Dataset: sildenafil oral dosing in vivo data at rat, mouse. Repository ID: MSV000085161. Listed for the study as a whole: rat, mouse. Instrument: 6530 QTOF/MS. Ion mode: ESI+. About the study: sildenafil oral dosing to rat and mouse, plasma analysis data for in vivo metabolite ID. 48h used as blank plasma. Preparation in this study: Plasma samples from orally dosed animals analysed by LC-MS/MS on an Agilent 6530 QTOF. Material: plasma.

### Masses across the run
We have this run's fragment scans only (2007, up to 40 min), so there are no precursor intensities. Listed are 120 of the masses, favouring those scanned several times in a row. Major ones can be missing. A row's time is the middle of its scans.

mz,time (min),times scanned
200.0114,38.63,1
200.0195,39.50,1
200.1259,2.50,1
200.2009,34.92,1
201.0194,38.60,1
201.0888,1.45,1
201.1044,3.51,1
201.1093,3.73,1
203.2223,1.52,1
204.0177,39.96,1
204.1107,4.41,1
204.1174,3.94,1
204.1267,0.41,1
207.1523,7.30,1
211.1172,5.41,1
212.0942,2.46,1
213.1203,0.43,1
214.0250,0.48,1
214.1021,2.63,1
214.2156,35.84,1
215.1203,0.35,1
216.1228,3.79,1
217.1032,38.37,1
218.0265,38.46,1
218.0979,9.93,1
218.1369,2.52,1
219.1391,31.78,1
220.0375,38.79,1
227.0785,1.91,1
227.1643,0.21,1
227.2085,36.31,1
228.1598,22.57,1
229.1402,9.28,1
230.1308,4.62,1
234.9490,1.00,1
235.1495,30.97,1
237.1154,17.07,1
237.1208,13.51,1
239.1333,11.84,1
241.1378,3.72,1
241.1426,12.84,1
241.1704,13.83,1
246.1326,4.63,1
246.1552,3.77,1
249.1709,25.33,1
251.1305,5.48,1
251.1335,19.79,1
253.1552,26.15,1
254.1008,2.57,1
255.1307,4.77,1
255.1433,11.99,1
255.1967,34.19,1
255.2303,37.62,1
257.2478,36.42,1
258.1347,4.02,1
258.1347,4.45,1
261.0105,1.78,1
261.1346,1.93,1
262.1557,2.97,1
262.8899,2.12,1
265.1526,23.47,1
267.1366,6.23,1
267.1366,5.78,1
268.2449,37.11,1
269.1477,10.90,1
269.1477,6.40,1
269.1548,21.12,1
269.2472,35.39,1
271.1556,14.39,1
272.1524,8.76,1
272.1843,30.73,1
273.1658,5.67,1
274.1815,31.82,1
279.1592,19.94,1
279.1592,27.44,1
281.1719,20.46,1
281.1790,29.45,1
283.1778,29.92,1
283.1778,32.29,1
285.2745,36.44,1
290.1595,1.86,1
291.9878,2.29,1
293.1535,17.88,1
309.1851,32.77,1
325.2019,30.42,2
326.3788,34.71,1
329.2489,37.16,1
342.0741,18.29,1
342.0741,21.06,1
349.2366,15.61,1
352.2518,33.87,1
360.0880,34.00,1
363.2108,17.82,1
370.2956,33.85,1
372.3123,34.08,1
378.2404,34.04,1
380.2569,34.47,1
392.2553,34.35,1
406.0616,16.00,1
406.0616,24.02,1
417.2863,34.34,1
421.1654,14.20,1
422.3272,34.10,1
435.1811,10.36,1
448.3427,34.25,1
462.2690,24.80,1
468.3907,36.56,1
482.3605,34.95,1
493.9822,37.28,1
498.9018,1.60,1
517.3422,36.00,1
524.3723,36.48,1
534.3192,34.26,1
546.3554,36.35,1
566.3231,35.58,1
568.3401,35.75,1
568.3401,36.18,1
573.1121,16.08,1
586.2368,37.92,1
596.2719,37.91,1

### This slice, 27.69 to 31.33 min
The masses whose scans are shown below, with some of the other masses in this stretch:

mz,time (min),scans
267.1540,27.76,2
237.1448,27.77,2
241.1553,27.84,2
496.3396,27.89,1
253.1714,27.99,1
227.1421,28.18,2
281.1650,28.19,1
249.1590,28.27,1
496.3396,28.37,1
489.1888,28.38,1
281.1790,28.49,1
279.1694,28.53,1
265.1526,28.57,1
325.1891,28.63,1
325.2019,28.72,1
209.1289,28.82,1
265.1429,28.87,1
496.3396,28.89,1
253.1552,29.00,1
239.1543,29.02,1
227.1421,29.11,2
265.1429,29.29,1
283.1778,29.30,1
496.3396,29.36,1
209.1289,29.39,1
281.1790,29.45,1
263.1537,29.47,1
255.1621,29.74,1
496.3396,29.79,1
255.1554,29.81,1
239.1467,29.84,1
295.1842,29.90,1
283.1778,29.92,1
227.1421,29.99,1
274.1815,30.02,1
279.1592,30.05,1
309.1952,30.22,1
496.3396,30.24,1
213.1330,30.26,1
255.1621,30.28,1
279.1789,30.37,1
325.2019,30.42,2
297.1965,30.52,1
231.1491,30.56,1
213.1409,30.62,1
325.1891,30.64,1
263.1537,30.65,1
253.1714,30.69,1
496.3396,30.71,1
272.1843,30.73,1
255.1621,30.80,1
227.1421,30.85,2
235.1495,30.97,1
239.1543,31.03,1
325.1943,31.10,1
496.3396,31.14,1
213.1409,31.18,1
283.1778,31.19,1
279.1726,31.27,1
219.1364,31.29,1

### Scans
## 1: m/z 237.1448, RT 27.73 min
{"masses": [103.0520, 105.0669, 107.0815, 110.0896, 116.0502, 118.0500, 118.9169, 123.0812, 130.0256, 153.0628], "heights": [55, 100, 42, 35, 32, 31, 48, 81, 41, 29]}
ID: By mass alone: 118.0500 C4H8NO3+, 107.0815 C3H11N2O2+.

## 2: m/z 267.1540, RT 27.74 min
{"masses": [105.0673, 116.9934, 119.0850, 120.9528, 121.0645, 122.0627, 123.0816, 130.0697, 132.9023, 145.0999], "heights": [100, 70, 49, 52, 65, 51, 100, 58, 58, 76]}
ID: By mass alone: 119.0850 C9H11+.

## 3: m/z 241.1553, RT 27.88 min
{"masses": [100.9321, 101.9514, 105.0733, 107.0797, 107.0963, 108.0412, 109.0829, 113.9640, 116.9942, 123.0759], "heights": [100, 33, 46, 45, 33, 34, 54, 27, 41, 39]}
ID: Best ion formula, uncertain: C12H21N2O3+. This scan alone may not settle the call. Much of the strong signal is not assigned to this ion.

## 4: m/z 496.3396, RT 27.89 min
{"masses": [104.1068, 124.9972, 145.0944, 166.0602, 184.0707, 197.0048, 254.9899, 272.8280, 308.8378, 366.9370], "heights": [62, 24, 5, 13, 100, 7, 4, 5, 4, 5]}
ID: The ion is C24H51NO7P+.

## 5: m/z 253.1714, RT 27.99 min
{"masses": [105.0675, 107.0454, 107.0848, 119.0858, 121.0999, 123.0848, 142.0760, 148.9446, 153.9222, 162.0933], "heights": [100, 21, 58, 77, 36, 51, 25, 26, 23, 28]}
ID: By mass alone: 119.0858 C9H11+, 107.0848 C8H11+.

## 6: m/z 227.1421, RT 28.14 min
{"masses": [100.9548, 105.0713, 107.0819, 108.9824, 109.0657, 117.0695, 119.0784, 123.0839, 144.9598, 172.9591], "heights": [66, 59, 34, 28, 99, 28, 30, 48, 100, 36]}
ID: By mass alone: 117.0695 C9H9+, 109.0657 C7H9O+.

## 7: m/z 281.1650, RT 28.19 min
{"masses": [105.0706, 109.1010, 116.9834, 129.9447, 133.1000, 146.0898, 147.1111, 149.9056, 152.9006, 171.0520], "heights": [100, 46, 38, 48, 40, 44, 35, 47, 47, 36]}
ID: By mass alone: 109.1010 C8H13+, 105.0706 C8H9+.

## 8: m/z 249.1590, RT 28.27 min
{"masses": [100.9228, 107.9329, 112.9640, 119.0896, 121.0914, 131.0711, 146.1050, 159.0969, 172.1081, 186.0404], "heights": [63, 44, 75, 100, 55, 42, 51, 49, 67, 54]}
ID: Unknown.

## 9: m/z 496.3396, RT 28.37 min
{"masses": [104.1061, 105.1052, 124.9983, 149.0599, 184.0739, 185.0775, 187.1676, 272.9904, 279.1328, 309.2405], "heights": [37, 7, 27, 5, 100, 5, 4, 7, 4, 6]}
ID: Fragments are those of a lysophosphatidylcholine. Mass fits LPC 16:0, C24H50NO7P, as [M+H]+. The spectrum gives chain length, not branching or attachment site.
Annotated peaks: 104.1061 C5H14NO+ | 149.0599 C9H9O2+ | 184.0739 C5H15NO4P+

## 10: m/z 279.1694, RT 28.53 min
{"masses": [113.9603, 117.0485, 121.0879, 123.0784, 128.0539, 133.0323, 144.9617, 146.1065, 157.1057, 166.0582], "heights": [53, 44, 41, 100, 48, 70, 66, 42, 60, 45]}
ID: Unassigned.

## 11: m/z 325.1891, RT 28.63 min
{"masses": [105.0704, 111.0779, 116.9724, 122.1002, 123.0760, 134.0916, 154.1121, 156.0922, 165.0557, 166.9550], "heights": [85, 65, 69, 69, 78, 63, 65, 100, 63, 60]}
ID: By mass alone: 105.0704 C8H9+.

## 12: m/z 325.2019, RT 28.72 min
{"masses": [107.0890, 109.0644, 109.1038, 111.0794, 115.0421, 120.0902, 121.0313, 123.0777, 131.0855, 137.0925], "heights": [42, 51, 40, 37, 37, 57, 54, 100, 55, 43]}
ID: Best ion formula, uncertain: C18H29O5+. The call may need more than this one scan. Much of the strong signal is not assigned to this ion.

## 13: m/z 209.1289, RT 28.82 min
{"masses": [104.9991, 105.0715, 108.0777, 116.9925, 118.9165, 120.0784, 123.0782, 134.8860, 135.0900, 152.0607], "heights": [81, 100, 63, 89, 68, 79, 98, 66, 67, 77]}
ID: Best ion formula, uncertain: C11H17N2O2+. Much of the strong signal is not assigned to this ion.

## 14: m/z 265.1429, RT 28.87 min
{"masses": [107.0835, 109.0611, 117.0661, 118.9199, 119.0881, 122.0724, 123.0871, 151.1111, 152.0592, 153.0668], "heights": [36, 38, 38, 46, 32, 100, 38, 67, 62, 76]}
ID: Ion C15H21O4+, likely [M+H]+ of C15H20O4; structure open. Much of the strong signal is not assigned to this ion.

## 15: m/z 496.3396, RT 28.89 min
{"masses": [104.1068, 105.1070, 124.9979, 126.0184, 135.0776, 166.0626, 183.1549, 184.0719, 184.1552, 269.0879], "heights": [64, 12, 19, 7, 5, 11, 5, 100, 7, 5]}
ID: [M+H]+ of LPC 16:0, C24H50NO7P (rule-based lipid annotation). Branching and the place of the chain on the backbone are not determined.
Annotated peaks: 104.1068 C5H14NO+ | 126.0184 C5H4NO3+ | 166.0626 C5H13NO3P+

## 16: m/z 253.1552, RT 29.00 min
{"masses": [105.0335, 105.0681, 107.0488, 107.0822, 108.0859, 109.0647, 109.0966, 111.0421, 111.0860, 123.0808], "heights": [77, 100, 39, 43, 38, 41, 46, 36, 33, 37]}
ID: Unassigned.

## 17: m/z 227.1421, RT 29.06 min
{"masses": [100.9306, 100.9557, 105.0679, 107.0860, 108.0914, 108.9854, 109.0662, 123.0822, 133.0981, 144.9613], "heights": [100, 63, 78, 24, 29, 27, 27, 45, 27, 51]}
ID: By mass alone: 107.0860 C8H11+.

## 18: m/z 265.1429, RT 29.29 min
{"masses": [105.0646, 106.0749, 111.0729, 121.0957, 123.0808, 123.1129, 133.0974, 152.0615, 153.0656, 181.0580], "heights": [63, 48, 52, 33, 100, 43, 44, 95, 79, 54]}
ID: Best ion formula, uncertain: C15H21O4+. Much of the strong signal is not assigned to this ion.

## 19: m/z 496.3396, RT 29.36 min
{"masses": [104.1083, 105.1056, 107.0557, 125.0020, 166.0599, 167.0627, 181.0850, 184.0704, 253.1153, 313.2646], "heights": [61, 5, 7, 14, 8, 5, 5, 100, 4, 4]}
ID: Best ion formula, uncertain: C24H51NO7P+. The call may need more than this one scan.

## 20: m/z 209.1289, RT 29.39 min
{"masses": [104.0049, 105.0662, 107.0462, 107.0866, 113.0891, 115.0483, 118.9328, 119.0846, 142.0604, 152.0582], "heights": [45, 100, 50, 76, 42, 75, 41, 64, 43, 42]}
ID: Best ion formula, uncertain: C11H17N2O2+. Much of the strong signal is not assigned to this ion.

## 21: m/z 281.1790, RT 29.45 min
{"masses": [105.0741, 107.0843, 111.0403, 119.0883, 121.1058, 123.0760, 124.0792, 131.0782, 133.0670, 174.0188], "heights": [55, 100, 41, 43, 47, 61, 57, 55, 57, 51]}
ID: Unknown.

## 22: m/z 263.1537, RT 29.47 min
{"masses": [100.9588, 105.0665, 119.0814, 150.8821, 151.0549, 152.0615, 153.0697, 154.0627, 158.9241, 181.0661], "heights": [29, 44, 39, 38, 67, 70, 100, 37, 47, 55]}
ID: By mass alone: 119.0814 C4H11N2O2+. Formula candidates: C18H19N2+, score 0.35.

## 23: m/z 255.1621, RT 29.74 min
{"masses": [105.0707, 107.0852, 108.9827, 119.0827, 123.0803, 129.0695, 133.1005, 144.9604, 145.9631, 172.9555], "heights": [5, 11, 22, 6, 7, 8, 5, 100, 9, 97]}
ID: By mass alone: 133.1005 C10H13+, 107.0852 C8H11+, 105.0707 C8H9+.

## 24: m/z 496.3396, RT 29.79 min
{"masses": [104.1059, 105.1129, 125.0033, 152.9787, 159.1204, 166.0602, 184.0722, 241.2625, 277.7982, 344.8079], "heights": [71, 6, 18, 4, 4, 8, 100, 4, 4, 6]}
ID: [M+H]+ of LPC 16:0, C24H50NO7P (rule-based lipid annotation). The spectrum gives chain length, not branching or attachment site.

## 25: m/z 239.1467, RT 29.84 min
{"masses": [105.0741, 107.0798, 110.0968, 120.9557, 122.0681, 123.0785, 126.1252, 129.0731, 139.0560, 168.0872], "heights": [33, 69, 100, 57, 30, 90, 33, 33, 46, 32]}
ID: By mass alone: 110.0968 C7H12N+.

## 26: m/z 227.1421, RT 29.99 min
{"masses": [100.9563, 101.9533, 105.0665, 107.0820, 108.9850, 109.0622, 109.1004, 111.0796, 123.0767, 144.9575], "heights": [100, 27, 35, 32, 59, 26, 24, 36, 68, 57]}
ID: By mass alone: 109.1004 C8H13+.

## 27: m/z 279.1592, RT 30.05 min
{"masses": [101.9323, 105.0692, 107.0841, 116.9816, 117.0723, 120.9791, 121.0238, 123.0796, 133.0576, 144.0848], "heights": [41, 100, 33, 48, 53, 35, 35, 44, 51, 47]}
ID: The ion is C16H23O4+. Much of the strong signal is not assigned to this ion.

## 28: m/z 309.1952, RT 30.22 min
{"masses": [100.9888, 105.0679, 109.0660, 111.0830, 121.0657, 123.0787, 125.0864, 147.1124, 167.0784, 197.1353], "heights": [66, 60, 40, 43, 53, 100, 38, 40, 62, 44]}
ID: By mass alone: 147.1124 C6H15N2O2+, 121.0657 C8H9O+.

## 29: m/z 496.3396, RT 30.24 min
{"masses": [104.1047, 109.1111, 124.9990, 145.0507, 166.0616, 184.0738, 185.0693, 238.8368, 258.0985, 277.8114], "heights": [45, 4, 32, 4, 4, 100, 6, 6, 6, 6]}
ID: Best ion formula, uncertain: C24H51NO7P+. The call may need more than this one scan.
Annotated peaks: 124.9990 C2H6O4P+ | 184.0738 C5H15NO4P+

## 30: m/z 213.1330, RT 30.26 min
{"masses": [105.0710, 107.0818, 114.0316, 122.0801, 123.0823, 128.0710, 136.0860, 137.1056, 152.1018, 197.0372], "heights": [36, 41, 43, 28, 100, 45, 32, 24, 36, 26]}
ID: By mass alone: 128.0710 C6H10NO2+, 107.0818 C3H11N2O2+.

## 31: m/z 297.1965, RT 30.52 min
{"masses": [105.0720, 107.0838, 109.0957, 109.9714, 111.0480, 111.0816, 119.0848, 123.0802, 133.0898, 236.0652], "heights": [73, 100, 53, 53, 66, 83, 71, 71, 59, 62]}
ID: By mass alone: 119.0848 C9H11+.

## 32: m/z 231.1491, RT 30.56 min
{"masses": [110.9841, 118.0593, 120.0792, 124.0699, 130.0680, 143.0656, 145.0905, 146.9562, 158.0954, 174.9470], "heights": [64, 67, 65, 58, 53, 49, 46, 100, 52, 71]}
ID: Not annotated.

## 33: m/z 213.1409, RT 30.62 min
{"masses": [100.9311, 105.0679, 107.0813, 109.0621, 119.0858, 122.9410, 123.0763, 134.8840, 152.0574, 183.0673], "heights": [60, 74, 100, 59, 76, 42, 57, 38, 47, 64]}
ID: Not annotated.

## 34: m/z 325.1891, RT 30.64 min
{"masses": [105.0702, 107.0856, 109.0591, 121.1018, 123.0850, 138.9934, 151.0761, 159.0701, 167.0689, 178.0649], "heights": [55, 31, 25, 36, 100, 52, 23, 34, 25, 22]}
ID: By mass alone: 151.0761 C9H11O2+, 121.1018 C9H13+, 107.0856 C8H11+, 105.0702 C8H9+.

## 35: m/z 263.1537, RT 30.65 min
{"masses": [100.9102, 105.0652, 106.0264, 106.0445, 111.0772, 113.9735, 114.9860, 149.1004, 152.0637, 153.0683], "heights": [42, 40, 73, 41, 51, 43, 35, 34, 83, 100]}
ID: By mass alone: 105.0652 C3H9N2O2+.

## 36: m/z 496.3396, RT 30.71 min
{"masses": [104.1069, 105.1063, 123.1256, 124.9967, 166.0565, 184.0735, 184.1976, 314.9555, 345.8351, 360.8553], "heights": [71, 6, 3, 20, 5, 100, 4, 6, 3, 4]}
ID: lysophosphatidylcholine; LPC 16:0; C24H50NO7P; [M+H]+. Branching and the place of the chain on the backbone are not determined.
Annotated peaks: 104.1069 C5H14NO+ | 184.0735 C5H15NO4P+

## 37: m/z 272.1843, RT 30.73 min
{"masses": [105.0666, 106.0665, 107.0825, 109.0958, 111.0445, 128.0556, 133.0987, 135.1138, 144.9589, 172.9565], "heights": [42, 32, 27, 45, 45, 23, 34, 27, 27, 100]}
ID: By mass alone: 111.0445 C6H7O2+.

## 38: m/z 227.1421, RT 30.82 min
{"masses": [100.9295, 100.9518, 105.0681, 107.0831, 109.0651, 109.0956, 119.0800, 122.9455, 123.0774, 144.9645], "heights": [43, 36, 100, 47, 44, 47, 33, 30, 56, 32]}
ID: By mass alone: 109.0651 C7H9O+.

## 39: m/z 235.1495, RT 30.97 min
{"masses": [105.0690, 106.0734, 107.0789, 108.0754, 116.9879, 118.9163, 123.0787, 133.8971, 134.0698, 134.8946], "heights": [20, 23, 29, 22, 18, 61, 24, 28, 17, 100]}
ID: Not annotated.

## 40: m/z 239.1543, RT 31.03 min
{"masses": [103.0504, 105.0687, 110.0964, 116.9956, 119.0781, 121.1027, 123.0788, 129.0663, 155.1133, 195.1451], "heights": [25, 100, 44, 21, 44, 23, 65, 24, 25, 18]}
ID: Not annotated.

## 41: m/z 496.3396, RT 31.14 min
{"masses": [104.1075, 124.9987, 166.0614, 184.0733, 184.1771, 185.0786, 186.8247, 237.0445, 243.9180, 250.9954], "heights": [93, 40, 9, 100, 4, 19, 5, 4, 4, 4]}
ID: [M+H]+ of LPC 16:0, C24H50NO7P (rule-based lipid annotation).
Annotated peaks: 104.1075 C5H14NO+ | 184.0733 C5H15NO4P+

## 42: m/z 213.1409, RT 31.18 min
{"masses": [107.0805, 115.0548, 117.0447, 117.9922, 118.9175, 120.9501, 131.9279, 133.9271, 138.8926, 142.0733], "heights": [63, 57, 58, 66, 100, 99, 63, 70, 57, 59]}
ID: By mass alone: 115.0548 C9H7+.

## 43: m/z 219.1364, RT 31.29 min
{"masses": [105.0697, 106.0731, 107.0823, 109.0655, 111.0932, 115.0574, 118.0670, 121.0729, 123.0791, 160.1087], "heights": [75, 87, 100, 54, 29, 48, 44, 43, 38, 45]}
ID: By mass alone: 109.0655 C7H9O+, 105.0697 C8H9+.

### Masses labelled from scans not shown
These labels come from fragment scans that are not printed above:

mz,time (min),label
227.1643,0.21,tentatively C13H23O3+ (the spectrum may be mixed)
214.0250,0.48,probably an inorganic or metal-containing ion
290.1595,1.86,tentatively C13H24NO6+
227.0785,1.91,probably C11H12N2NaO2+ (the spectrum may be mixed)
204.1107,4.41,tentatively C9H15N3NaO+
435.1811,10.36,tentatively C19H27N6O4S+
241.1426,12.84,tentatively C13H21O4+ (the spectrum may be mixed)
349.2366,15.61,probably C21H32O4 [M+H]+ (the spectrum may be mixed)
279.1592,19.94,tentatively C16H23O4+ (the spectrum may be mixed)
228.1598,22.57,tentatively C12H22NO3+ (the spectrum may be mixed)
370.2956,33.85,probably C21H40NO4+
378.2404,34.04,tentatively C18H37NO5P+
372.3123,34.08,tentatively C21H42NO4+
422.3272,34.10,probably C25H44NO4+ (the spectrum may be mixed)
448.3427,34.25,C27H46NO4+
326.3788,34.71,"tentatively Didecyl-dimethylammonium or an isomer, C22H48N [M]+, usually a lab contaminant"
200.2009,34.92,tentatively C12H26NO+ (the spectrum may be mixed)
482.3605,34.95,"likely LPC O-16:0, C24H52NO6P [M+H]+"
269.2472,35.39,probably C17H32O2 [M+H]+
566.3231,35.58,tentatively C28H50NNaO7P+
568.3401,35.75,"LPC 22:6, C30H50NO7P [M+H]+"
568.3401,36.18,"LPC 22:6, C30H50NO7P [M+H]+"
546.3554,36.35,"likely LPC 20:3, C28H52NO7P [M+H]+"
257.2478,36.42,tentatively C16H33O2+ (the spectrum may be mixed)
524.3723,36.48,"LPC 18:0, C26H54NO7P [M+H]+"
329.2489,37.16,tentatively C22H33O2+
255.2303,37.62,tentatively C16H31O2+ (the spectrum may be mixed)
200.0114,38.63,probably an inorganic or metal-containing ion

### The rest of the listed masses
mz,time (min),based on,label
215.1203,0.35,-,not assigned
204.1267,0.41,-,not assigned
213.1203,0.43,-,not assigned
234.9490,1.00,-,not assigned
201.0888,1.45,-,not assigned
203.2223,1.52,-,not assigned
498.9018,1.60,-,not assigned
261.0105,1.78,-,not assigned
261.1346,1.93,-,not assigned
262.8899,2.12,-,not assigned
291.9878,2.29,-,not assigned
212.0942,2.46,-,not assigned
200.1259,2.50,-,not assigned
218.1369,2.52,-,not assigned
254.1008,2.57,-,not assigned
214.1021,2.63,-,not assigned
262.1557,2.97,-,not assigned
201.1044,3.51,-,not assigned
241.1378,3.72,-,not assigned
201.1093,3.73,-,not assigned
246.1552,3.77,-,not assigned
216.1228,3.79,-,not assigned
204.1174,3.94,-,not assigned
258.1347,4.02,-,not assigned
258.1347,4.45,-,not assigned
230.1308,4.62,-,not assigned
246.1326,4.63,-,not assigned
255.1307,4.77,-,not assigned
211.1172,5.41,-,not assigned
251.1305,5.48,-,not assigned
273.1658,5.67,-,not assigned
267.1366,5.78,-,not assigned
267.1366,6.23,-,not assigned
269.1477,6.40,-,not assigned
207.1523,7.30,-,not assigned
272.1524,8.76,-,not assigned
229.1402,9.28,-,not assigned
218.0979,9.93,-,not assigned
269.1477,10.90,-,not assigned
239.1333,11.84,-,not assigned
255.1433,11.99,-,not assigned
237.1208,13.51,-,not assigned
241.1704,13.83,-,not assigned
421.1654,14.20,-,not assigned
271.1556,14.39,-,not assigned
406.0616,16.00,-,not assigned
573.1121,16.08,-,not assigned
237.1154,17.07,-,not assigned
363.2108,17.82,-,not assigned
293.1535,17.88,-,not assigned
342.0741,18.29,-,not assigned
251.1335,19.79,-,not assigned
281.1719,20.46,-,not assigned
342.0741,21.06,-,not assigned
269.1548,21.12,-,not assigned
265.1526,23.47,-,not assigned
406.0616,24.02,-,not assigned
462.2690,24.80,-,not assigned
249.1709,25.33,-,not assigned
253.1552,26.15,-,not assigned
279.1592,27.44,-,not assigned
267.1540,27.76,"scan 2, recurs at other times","not assigned (perhaps background, or a peak's tail)"
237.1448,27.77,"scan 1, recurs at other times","not assigned (perhaps background, or a peak's tail)"
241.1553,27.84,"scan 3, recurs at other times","tentatively C12H21N2O3+ (the spectrum may be mixed) (perhaps background, or a peak's tail)"
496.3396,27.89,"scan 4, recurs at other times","probably C24H51NO7P+ (perhaps background, or a peak's tail)"
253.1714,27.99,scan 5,not assigned
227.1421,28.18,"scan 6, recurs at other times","not assigned (perhaps background, or a peak's tail)"
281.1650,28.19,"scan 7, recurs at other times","not assigned (perhaps background, or a peak's tail)"
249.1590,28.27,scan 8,not assigned
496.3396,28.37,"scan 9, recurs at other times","LPC 16:0, C24H50NO7P [M+H]+ (perhaps background, or a peak's tail)"
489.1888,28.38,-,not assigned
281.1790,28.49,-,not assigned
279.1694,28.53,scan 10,not assigned
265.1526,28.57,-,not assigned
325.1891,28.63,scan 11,not assigned
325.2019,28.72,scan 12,tentatively C18H29O5+ (the spectrum may be mixed)
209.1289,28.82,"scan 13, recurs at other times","tentatively C11H17N2O2+ (the spectrum may be mixed) (perhaps background, or a peak's tail)"
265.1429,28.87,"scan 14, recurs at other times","probably C15H20O4 [M+H]+ (the spectrum may be mixed) (perhaps background, or a peak's tail)"
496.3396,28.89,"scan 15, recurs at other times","LPC 16:0, C24H50NO7P [M+H]+ (perhaps background, or a peak's tail)"
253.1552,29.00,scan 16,not assigned
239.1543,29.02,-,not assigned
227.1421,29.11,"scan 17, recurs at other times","not assigned (perhaps background, or a peak's tail)"
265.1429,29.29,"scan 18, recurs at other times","tentatively C15H21O4+ (the spectrum may be mixed) (perhaps background, or a peak's tail)"
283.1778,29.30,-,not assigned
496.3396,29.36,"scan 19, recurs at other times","tentatively C24H51NO7P+ (perhaps background, or a peak's tail)"
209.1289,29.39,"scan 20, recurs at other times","tentatively C11H17N2O2+ (the spectrum may be mixed) (perhaps background, or a peak's tail)"
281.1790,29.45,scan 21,not assigned
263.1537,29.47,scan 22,not assigned
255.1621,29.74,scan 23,not assigned
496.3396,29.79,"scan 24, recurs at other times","LPC 16:0, C24H50NO7P [M+H]+ (perhaps background, or a peak's tail)"
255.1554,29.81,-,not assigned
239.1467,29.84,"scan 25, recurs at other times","not assigned (perhaps background, or a peak's tail)"
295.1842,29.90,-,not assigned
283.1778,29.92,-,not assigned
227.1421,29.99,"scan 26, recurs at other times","not assigned (perhaps background, or a peak's tail)"
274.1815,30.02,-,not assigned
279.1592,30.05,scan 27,probably C16H23O4+ (the spectrum may be mixed)
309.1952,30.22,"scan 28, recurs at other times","not assigned (perhaps background, or a peak's tail)"
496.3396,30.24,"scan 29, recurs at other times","tentatively C24H51NO7P+ (perhaps background, or a peak's tail)"
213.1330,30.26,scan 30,not assigned
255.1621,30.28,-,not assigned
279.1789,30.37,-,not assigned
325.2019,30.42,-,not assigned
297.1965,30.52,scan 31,not assigned
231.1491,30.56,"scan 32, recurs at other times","not assigned (perhaps background, or a peak's tail)"
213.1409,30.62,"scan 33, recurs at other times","not assigned (perhaps background, or a peak's tail)"
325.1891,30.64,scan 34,not assigned
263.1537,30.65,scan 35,not assigned
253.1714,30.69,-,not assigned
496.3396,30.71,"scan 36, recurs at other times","LPC 16:0, C24H50NO7P [M+H]+ (perhaps background, or a peak's tail)"
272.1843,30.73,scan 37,not assigned
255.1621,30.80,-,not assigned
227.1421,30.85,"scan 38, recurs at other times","not assigned (perhaps background, or a peak's tail)"
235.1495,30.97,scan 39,not assigned
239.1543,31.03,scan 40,not assigned
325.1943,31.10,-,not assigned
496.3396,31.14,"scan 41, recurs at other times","LPC 16:0, C24H50NO7P [M+H]+ (perhaps background, or a peak's tail)"
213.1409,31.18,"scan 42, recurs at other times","not assigned (perhaps background, or a peak's tail)"
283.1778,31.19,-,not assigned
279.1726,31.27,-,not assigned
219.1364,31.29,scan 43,not assigned
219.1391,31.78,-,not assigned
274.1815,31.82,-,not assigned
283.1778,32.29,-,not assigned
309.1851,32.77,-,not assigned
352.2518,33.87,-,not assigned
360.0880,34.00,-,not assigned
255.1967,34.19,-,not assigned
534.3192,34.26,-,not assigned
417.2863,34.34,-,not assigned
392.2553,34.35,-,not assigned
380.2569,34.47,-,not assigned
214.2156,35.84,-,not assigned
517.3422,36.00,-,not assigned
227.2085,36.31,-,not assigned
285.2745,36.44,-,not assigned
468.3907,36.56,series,"likely a PEG-type polymer or detergent, one of a series with steps of C2H4O"
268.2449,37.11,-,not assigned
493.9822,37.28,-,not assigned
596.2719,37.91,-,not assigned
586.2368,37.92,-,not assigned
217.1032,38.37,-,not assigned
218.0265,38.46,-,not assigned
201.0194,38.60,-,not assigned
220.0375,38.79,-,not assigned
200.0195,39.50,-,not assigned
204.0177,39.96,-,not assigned